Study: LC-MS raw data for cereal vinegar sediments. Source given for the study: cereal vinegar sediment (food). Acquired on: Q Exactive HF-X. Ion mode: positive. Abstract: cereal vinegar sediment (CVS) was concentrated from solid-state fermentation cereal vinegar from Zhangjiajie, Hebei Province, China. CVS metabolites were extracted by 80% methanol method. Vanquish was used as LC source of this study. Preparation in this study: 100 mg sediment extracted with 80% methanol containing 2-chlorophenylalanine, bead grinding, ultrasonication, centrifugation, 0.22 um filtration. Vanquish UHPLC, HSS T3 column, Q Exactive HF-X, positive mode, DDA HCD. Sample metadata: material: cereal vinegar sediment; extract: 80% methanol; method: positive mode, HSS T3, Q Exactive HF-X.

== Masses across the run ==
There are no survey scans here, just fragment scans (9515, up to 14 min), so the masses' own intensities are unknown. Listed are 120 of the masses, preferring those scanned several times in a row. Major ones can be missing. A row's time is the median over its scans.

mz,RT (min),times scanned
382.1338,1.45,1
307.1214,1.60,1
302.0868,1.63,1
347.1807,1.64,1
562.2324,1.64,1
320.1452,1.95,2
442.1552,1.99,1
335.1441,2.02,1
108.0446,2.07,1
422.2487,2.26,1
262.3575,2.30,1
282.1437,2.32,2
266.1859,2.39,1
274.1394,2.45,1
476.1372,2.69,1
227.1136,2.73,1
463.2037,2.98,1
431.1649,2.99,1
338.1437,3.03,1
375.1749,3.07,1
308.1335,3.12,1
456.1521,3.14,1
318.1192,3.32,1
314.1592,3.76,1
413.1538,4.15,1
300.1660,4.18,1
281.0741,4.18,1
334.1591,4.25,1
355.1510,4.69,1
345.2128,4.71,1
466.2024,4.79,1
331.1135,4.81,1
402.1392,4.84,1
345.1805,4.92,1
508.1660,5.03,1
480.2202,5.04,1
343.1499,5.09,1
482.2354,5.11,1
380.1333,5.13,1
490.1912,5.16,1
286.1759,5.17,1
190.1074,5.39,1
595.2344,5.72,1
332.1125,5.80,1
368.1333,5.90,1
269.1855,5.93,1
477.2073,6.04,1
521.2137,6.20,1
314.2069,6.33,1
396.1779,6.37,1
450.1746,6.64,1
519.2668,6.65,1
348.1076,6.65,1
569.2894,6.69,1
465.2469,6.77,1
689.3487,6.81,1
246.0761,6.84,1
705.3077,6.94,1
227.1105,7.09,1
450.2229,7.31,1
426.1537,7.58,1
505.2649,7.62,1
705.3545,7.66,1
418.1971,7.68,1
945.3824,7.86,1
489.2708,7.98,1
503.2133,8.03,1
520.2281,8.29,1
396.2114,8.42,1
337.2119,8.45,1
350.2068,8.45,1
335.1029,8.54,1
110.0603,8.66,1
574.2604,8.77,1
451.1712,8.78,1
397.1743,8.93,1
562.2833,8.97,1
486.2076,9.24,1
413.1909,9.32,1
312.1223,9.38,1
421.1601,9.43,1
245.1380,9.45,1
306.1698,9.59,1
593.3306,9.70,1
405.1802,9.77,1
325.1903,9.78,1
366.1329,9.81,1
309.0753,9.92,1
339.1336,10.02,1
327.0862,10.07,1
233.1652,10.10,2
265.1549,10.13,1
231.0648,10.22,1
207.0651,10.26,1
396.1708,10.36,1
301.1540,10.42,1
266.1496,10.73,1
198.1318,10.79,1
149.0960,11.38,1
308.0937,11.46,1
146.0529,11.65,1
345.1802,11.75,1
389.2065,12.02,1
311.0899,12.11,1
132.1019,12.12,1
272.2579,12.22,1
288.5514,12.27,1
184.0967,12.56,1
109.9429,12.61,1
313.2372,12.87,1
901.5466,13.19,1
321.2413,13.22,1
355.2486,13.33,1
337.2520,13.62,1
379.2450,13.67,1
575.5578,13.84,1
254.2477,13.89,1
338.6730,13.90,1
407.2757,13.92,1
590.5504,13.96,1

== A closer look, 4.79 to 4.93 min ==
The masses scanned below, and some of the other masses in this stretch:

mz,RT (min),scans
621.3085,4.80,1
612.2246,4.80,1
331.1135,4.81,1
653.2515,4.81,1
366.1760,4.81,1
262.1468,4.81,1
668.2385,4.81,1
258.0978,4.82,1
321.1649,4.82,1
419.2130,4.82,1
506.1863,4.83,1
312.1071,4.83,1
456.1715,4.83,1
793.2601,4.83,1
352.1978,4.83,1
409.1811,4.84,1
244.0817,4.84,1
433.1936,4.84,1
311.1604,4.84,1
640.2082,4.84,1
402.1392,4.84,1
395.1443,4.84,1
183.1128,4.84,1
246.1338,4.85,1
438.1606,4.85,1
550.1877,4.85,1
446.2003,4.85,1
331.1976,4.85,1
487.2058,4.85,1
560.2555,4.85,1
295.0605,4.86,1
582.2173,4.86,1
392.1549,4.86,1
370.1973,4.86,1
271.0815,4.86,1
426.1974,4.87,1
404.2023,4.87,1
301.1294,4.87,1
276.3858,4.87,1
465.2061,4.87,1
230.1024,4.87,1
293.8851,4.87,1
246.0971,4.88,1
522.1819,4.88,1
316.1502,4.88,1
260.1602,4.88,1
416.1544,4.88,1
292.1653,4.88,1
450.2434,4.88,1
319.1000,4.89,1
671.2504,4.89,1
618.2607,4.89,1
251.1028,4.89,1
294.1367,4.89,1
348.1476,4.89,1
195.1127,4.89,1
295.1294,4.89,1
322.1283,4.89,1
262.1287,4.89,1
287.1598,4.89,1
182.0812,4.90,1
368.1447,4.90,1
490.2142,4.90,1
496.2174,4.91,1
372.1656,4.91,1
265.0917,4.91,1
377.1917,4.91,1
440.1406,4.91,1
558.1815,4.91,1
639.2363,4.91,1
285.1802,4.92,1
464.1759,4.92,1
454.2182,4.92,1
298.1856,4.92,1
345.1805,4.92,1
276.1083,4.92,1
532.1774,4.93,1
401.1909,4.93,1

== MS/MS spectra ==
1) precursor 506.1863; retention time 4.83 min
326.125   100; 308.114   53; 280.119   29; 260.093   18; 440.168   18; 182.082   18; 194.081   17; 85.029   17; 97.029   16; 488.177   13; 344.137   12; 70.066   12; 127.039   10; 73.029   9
The ion is C21H32NO13+. (p = 1.00).
Peak assignments: 488.177: C21H30NO12+ loss of H2O; 344.137: C15H22NO8+; 326.125: C15H20NO7+; 308.114: C15H18NO6+; 280.119: C14H18NO5+; 260.093: C14H14NO4+; 194.081: C10H12NO3+; 182.082: C9H12NO3+; 127.039: C6H7O3+; 97.029: C5H5O2+; 85.029: C4H5O2+; 73.029: C3H5O2+; 70.066: C4H8N+

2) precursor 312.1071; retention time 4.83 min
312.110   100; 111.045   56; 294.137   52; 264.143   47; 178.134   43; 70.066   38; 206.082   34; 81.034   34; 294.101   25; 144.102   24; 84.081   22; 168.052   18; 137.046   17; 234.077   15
Small ions: 144.102 C7H14NO2+, 137.046 C5H5N4O+, 111.045 C6H7O2+, 84.081 C5H10N+, 81.034 C5H5O+, 70.066 C4H8N+.

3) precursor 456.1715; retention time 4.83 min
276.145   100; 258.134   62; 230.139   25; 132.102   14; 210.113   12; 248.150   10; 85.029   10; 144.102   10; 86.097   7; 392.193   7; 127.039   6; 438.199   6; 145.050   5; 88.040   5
Best ion formula, uncertain: C17H30NO13+. Another ion of the same compound would help confirm this. (p = 0.63).
Peak assignments: 276.145: C12H22NO6+; 258.134: C12H20NO5+; 248.150: C11H22NO5+; 230.139: C11H20NO4+; 210.113: C11H16NO3+; 145.050: C6H9O4+; 144.102: C7H14NO2+; 132.102: C6H14NO2+; 127.039: C6H7O3+; 88.040: C3H6NO2+; 86.097: C5H12N+; 85.029: C4H5O2+

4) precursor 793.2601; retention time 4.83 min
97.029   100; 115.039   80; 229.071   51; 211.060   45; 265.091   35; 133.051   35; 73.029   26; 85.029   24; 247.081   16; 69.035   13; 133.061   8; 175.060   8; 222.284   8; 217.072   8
Small ions: 115.039 C5H7O3+, 97.029 C5H5O2+, 85.029 C4H5O2+, 73.029 C3H5O2+.

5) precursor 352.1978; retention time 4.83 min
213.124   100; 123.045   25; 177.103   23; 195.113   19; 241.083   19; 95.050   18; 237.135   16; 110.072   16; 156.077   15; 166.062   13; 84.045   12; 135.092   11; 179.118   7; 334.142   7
Small ions: 156.077 C6H10N3O2+, 135.092 C8H11N2+, 123.045 C7H7O2+, 110.072 C5H8N3+, 95.050 C6H7O+, 84.045 C4H6NO+. Candidate ion formulas, none certain: C16H26N5O4+, score 0.36.

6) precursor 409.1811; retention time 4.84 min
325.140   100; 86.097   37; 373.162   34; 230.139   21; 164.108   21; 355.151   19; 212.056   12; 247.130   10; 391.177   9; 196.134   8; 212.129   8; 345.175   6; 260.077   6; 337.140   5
Likely formula C16H28N2O10 ([M+H]+, ion C16H29N2O10+). (p = 0.98). Likely class: Carboxylic acids and derivatives.
Peak assignments: 373.162: C16H25N2O8+ loss of 2 H2O; 355.151: C16H23N2O7+ loss of 3 H2O; 337.140: C16H21N2O6+; 325.140: C15H21N2O6+; 260.077: C10H14NO7+; 247.130: C10H19N2O5+; 230.139: C11H20NO4+; 212.129: C11H18NO3+; 212.056: C9H10NO5+; 196.134: C11H18NO2+; 164.108: C10H14NO+; 86.097: C5H12N+
Chance of each structure for C16H28N2O10 [M+H]+: N-(1-deoxyfructos-1-yl)-isoleucyl-aspartate, CCC(C)C(NCC1(O)OCC(O)C(O)C1O)C(=O)NC(CC(=O)O)C(=O)O, p=0.24; CC(C)CC(NCC(=O)C(O)C(O)C(O)CO)C(=O)NC(CC(=O)O)C(=O)O (in silico), p=0.04; other, p=0.72

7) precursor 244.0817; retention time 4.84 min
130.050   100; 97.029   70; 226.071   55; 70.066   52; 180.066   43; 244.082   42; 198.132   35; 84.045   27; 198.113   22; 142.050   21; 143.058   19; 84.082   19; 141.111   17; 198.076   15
The ion is C10H14NO6+. (p = 0.99). Likely class: Carboxylic acids and derivatives.
Peak assignments: 244.082: precursor; 226.071: C10H12NO5+ loss of H2O; 198.076: C9H12NO4+ loss of CH2O2; 180.066: C9H10NO3+ loss of CH2O2 + H2O; 142.050: C6H8NO3+; 130.050: C5H8NO3+; 97.029: C5H5O2+; 84.082: C5H10N+; 84.045: C4H6NO+; 70.066: C4H8N+

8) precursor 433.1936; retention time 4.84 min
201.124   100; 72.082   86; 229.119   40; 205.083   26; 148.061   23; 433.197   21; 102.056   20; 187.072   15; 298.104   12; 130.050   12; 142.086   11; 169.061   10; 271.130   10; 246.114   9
Small ions: 169.061 C7H9N2O3+, 148.061 C5H10NO4+, 130.050 C5H8NO3+, 102.056 C4H8NO2+, 72.082 C4H10N+. Candidate ion formulas, none certain: C17H29N4O9+, score 0.13; C18H25N8O5+, score 0.09.

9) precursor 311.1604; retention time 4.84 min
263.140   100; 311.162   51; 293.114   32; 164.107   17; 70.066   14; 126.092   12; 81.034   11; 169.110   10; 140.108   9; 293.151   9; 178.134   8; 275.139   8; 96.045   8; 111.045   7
Best ion formula, uncertain: C15H23N2O5+. The call may need more than this one scan. (p = 0.69).
Peak assignments: 311.162: precursor; 293.151: C15H21N2O4+ loss of H2O; 275.139: C15H19N2O3+ loss of 2 H2O; 263.140: C14H19N2O3+ loss of CH4O2; 164.107: C10H14NO+; 140.108: C8H14NO+; 126.092: C7H12NO+; 111.045: C6H7O2+; 96.045: C5H6NO+; 81.034: C5H5O+; 70.066: C4H8N+

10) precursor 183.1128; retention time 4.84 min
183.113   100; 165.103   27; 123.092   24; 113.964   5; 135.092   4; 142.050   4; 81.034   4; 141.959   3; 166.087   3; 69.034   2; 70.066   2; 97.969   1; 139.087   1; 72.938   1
The ion is C9H15N2O2+. (p = 0.97).
Peak assignments: 183.113: precursor; 166.087: C9H12NO2+ loss of NH3; 165.103: C9H13N2O+ loss of H2O; 139.087: C7H11N2O+ loss of C2H4O; 135.092: C8H11N2+ loss of CH4O2; 123.092: C7H11N2+ loss of C2H4O2; 81.034: C5H5O+; 70.066: C4H8N+; 69.034: C4H5O+

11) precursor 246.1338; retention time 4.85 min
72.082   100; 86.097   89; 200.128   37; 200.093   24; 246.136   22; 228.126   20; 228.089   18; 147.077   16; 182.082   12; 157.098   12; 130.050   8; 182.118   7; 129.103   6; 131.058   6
The ion is C11H20NO5+. (p = 1.00). Likely class: Carboxylic acids and derivatives.
Peak assignments: 246.136: precursor; 200.128: C10H18NO3+ loss of CH2O2; 200.093: C9H14NO4+ loss of C2H6O; 182.118: C10H16NO2+ loss of CH2O2 + H2O; 182.082: C9H12NO3+; 130.050: C5H8NO3+; 86.097: C5H12N+; 72.082: C4H10N+

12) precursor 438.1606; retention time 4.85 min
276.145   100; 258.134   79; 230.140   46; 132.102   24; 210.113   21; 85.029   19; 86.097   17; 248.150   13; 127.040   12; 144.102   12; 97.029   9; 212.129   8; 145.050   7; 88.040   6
Best ion formula, uncertain: C17H28NO12+. (p = 0.72).
Peak assignments: 276.145: C12H22NO6+; 258.134: C12H20NO5+; 248.150: C11H22NO5+; 230.140: C11H20NO4+; 212.129: C11H18NO3+; 210.113: C11H16NO3+; 145.050: C6H9O4+; 127.040: C6H7O3+; 97.029: C5H5O2+; 85.029: C4H5O2+

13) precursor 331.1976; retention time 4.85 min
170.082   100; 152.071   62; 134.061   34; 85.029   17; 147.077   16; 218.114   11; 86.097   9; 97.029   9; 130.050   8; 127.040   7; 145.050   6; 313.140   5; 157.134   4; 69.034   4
The ion is C14H27N4O5+. Another ion of the same compound would help confirm this. (p = 0.92).
Peak assignments: 218.114: C8H16N3O4+; 170.082: C8H12NO3+; 157.134: C8H17N2O+; 152.071: C8H10NO2+; 147.077: C5H11N2O3+; 145.050: C6H9O4+; 134.061: C8H8NO+; 130.050: C5H8NO3+; 127.040: C6H7O3+; 97.029: C5H5O2+; 86.097: C5H12N+; 85.029: C4H5O2+

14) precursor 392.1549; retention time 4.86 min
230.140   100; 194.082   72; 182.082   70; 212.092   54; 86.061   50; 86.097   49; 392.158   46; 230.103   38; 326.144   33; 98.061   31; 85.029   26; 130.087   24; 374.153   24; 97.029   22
Best ion formula, uncertain: C16H26NO10+. (p = 0.84).
Peak assignments: 392.158: precursor; 230.140: C11H20NO4+; 230.103: C10H16NO5+; 212.092: C10H14NO4+; 194.082: C10H12NO3+; 182.082: C9H12NO3+; 130.087: C6H12NO2+; 98.061: C5H8NO+; 97.029: C5H5O2+; 86.097: C5H12N+; 86.061: C4H8NO+; 85.029: C4H5O2+

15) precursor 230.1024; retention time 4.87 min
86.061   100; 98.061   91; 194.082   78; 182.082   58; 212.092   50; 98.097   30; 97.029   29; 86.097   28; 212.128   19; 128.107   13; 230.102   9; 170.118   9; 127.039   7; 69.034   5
The ion is C10H16NO5+. (p = 1.00).
Peak assignments: 230.102: precursor; 212.092: C10H14NO4+ loss of H2O; 194.082: C10H12NO3+ loss of 2 H2O; 182.082: C9H12NO3+ loss of CH4O2; 128.107: C7H14NO+; 127.039: C6H7O3+; 98.097: C6H12N+; 98.061: C5H8NO+; 97.029: C5H5O2+; 86.097: C5H12N+; 86.061: C4H8NO+; 69.034: C4H5O+

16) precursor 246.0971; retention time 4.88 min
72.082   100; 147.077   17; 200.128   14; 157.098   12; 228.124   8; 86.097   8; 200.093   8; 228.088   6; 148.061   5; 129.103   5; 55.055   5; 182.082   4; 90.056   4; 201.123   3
The ion is C10H16NO6+. (p = 0.99). Likely class: Carboxylic acids and derivatives.
Peak assignments: 228.088: C10H14NO5+ loss of H2O; 200.093: C9H14NO4+ loss of CH2O2; 148.061: C5H10NO4+ loss of C5H6O2; 86.097: C5H12N+; 72.082: C4H10N+; 55.055: C4H7+

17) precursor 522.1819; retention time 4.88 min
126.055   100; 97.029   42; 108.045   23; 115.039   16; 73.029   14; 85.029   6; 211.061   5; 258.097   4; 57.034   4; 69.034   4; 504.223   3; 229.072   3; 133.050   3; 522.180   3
Best ion formula, uncertain: C21H32NO14+. (p = 0.64).
Peak assignments: 522.180: precursor; 211.061: C10H11O5+; 126.055: C6H8NO2+; 115.039: C5H7O3+; 108.045: C6H6NO+; 97.029: C5H5O2+; 85.029: C4H5O2+; 73.029: C3H5O2+; 69.034: C4H5O+; 57.034: C3H5O+

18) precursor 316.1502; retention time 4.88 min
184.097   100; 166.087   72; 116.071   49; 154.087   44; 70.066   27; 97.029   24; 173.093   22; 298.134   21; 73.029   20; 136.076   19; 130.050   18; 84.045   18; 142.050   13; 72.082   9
Likely formula C13H21N3O6 ([M+H]+, ion C13H22N3O6+). (p = 0.96).
Peak assignments: 184.097: C9H14NO3+; 173.093: C7H13N2O3+; 166.087: C9H12NO2+; 154.087: C8H12NO2+; 142.050: C6H8NO3+; 136.076: C8H10NO+; 130.050: C5H8NO3+; 116.071: C5H10NO2+; 97.029: C5H5O2+; 84.045: C4H6NO+; 73.029: C3H5O2+; 72.082: C4H10N+; 70.066: C4H8N+

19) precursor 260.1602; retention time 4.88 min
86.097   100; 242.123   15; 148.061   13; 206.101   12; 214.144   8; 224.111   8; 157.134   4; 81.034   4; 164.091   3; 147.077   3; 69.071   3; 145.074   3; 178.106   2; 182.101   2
Likely formula C11H21N3O4 ([M+H]+, ion C11H22N3O4+). (p = 0.80). Likely class: Carboxylic acids and derivatives.
Peak assignments: 157.134: C8H17N2O+; 148.061: C5H10NO4+; 86.097: C5H12N+
Chance of each structure for C11H21N3O4 [M+H]+: Ala-Leu-Gly, CC(C)CC(NC(=O)C(C)N)C(=O)NCC(=O)O, p=0.06; Ile-Ala-Gly, CCC(C)C(N)C(=O)NC(C)C(=O)NCC(=O)O, p=0.04; CCCNC(C)C(=O)NC(CCC(N)=O)C(=O)O (in silico), p=0.03; other, p=0.87

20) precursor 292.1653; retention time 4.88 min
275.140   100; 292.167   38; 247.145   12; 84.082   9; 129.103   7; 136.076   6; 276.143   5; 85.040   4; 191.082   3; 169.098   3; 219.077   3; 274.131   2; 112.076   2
The ion is C15H22N3O3+. (p = 0.99). Likely class: Carboxylic acids and derivatives.
Peak assignments: 292.167: precursor; 275.140: C15H19N2O3+ loss of NH3; 247.145: C14H19N2O2+ loss of CH3NO; 136.076: C8H10NO+; 129.103: C6H13N2O+; 85.040: C3H5N2O+; 84.082: C5H10N+

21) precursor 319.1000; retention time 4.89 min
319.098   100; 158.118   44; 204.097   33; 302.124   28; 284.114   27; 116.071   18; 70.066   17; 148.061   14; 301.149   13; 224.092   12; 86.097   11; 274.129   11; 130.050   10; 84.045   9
Small ions: 130.050 C5H8NO3+, 116.071 C5H10NO2+, 86.097 C5H12N+, 84.045 C4H6NO+, 70.066 C4H8N+.

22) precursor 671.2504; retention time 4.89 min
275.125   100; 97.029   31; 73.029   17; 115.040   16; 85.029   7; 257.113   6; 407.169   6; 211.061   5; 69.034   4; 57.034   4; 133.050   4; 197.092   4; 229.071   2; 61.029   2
Small ions: 115.040 C5H7O3+, 97.029 C5H5O2+, 85.029 C4H5O2+, 73.029 C3H5O2+.

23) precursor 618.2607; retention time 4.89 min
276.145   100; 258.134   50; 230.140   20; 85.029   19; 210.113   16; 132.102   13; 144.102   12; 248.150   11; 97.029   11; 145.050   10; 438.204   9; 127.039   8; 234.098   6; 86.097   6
Likely formula C24H43NO17 ([M+H]+, ion C24H44NO17+). (p = 0.96).
Peak assignments: 276.145: C12H22NO6+; 258.134: C12H20NO5+; 248.150: C11H22NO5+; 234.098: C9H16NO6+; 230.140: C11H20NO4+; 210.113: C11H16NO3+; 145.050: C6H9O4+; 144.102: C7H14NO2+; 132.102: C6H14NO2+; 127.039: C6H7O3+; 97.029: C5H5O2+; 86.097: C5H12N+; 85.029: C4H5O2+

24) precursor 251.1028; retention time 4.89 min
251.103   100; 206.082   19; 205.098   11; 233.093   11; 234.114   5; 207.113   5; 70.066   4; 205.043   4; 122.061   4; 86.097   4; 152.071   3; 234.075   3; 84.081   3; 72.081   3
The ion is C12H15N2O4+. (p = 1.00).
Peak assignments: 251.103: precursor; 233.093: C12H13N2O3+ loss of H2O; 207.113: C11H15N2O2+ loss of CO2; 206.082: C11H12NO3+ loss of CH3NO; 205.098: C11H13N2O2+ loss of CH2O2; 152.071: C8H10NO2+ loss of C4H5NO2; 122.061: C7H8NO+; 84.081: C5H10N+; 72.081: C4H10N+; 70.066: C4H8N+

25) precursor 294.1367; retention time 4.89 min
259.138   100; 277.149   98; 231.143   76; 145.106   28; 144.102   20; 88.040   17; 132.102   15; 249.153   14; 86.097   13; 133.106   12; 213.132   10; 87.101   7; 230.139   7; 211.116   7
Best ion formula, uncertain: C12H24NO5S+. The call may need more than this one scan. Some main peaks are unassigned, so the spectrum may be mixed.

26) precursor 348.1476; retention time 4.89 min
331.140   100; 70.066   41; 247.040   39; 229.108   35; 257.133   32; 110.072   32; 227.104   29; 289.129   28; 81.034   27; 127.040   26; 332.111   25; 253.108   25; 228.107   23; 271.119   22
Likely formula C14H22N2O8 ([M+H]+, ion C14H23N2O8+). (p = 0.89) Likely class: Diazines. What was isolated is the M+1 isotope of that ion.

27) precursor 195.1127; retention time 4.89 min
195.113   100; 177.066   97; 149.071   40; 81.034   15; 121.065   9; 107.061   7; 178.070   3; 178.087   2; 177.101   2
Likely formula C10H14N2O2 ([M+H]+, ion C10H15N2O2+).

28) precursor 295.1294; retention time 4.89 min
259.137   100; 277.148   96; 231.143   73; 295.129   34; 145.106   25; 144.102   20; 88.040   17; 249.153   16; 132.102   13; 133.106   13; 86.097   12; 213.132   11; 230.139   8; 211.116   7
Small ions: 144.102 C7H14NO2+, 132.102 C6H14NO2+, 88.040 C3H6NO2+, 86.097 C5H12N+.

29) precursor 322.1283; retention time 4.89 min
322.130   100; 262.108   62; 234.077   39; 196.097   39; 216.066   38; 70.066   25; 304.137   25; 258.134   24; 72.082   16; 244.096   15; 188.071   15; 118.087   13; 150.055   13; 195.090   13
The ion is C16H20NO6+. (p = 0.95).
Peak assignments: 322.130: precursor; 262.108: C14H16NO4+ loss of C2H4O2; 244.096: C11H16O6+•; 234.077: C12H12NO4+ loss of C4H8O2; 216.066: C12H10NO3+; 196.097: C10H14NO3+; 195.090: C10H13NO3+•; 188.071: C11H10NO2+; 150.055: C8H8NO2+; 118.087: C5H12NO2+; 72.082: C4H10N+; 70.066: C4H8N+

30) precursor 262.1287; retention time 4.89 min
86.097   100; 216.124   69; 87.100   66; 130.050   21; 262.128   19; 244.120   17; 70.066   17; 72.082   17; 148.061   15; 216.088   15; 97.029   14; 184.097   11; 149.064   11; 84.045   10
Likely formula C11H19NO6 ([M+H]+, ion C11H20NO6+). (p = 0.90). Likely class: Carboxylic acids and derivatives.
Peak assignments: 262.128: precursor; 216.124: C10H18NO4+ loss of CH2O2; 216.088: C9H14NO5+ loss of C2H6O; 184.097: C9H14NO3+ loss of C2H6O3; 148.061: C5H10NO4+; 130.050: C5H8NO3+; 97.029: C5H5O2+; 86.097: C5H12N+; 84.045: C4H6NO+; 72.082: C4H10N+; 70.066: C4H8N+

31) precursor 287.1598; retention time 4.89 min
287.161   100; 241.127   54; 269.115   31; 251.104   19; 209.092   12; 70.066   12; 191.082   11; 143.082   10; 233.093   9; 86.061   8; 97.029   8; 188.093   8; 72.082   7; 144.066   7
Best ion formula, uncertain: C13H23N2O5+. Another ion of the same compound would help confirm this.

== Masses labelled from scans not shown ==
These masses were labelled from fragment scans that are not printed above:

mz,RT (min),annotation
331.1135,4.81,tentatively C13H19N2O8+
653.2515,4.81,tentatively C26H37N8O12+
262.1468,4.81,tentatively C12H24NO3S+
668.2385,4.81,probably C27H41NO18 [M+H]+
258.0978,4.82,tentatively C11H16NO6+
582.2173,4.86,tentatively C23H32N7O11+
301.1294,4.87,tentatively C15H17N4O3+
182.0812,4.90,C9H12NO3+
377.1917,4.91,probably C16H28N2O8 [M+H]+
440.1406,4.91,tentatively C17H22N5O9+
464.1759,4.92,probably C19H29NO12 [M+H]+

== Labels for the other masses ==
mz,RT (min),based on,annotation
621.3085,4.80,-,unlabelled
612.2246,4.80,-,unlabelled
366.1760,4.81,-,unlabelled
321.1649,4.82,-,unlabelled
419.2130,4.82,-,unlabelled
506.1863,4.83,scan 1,C21H32NO13+
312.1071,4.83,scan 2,unlabelled
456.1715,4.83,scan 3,tentatively C17H30NO13+
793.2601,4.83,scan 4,unlabelled
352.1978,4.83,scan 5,unlabelled
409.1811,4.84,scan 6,probably C16H28N2O10 [M+H]+
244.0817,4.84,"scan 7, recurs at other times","C10H14NO6+ (perhaps background, or a peak's tail)"
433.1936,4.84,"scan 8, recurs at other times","unlabelled (perhaps background, or a peak's tail)"
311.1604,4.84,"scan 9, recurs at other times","tentatively C15H23N2O5+ (perhaps background, or a peak's tail)"
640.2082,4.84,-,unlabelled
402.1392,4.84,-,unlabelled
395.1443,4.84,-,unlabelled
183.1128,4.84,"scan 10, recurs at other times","C9H15N2O2+ (perhaps background, or a peak's tail)"
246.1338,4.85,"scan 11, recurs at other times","C11H20NO5+ (perhaps background, or a peak's tail)"
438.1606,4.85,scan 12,tentatively C17H28NO12+
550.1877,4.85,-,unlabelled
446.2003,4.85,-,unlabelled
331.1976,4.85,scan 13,probably C14H27N4O5+
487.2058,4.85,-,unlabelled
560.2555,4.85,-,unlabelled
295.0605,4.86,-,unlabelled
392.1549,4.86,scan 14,tentatively C16H26NO10+
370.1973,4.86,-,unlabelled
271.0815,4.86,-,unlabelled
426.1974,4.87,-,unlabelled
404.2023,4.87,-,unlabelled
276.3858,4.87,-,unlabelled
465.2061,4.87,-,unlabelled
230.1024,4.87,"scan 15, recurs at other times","C10H16NO5+ (perhaps background, or a peak's tail)"
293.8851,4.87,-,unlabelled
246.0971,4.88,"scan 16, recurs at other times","C10H16NO6+ (perhaps background, or a peak's tail)"
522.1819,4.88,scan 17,tentatively C21H32NO14+
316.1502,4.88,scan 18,probably C13H21N3O6 [M+H]+
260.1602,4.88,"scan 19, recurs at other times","probably C11H21N3O4 [M+H]+ (perhaps background, or a peak's tail)"
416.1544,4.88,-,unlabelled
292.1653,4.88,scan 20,C15H22N3O3+
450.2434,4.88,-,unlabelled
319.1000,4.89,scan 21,unlabelled
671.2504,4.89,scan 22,unlabelled
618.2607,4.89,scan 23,probably C24H43NO17 [M+H]+
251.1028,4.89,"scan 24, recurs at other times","C12H15N2O4+ (perhaps background, or a peak's tail)"
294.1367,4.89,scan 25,tentatively C12H24NO5S+ (the spectrum may be mixed)
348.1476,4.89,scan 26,perhaps an isotope peak of C14H23N2O8+
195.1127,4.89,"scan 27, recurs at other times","probably C10H14N2O2 [M+H]+ (perhaps background, or a peak's tail)"
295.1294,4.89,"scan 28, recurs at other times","unlabelled (perhaps background, or a peak's tail)"
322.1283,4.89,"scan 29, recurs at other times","C16H20NO6+ (perhaps background, or a peak's tail)"
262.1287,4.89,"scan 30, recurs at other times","probably C11H19NO6 [M+H]+ (perhaps background, or a peak's tail)"
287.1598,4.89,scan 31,tentatively C13H23N2O5+
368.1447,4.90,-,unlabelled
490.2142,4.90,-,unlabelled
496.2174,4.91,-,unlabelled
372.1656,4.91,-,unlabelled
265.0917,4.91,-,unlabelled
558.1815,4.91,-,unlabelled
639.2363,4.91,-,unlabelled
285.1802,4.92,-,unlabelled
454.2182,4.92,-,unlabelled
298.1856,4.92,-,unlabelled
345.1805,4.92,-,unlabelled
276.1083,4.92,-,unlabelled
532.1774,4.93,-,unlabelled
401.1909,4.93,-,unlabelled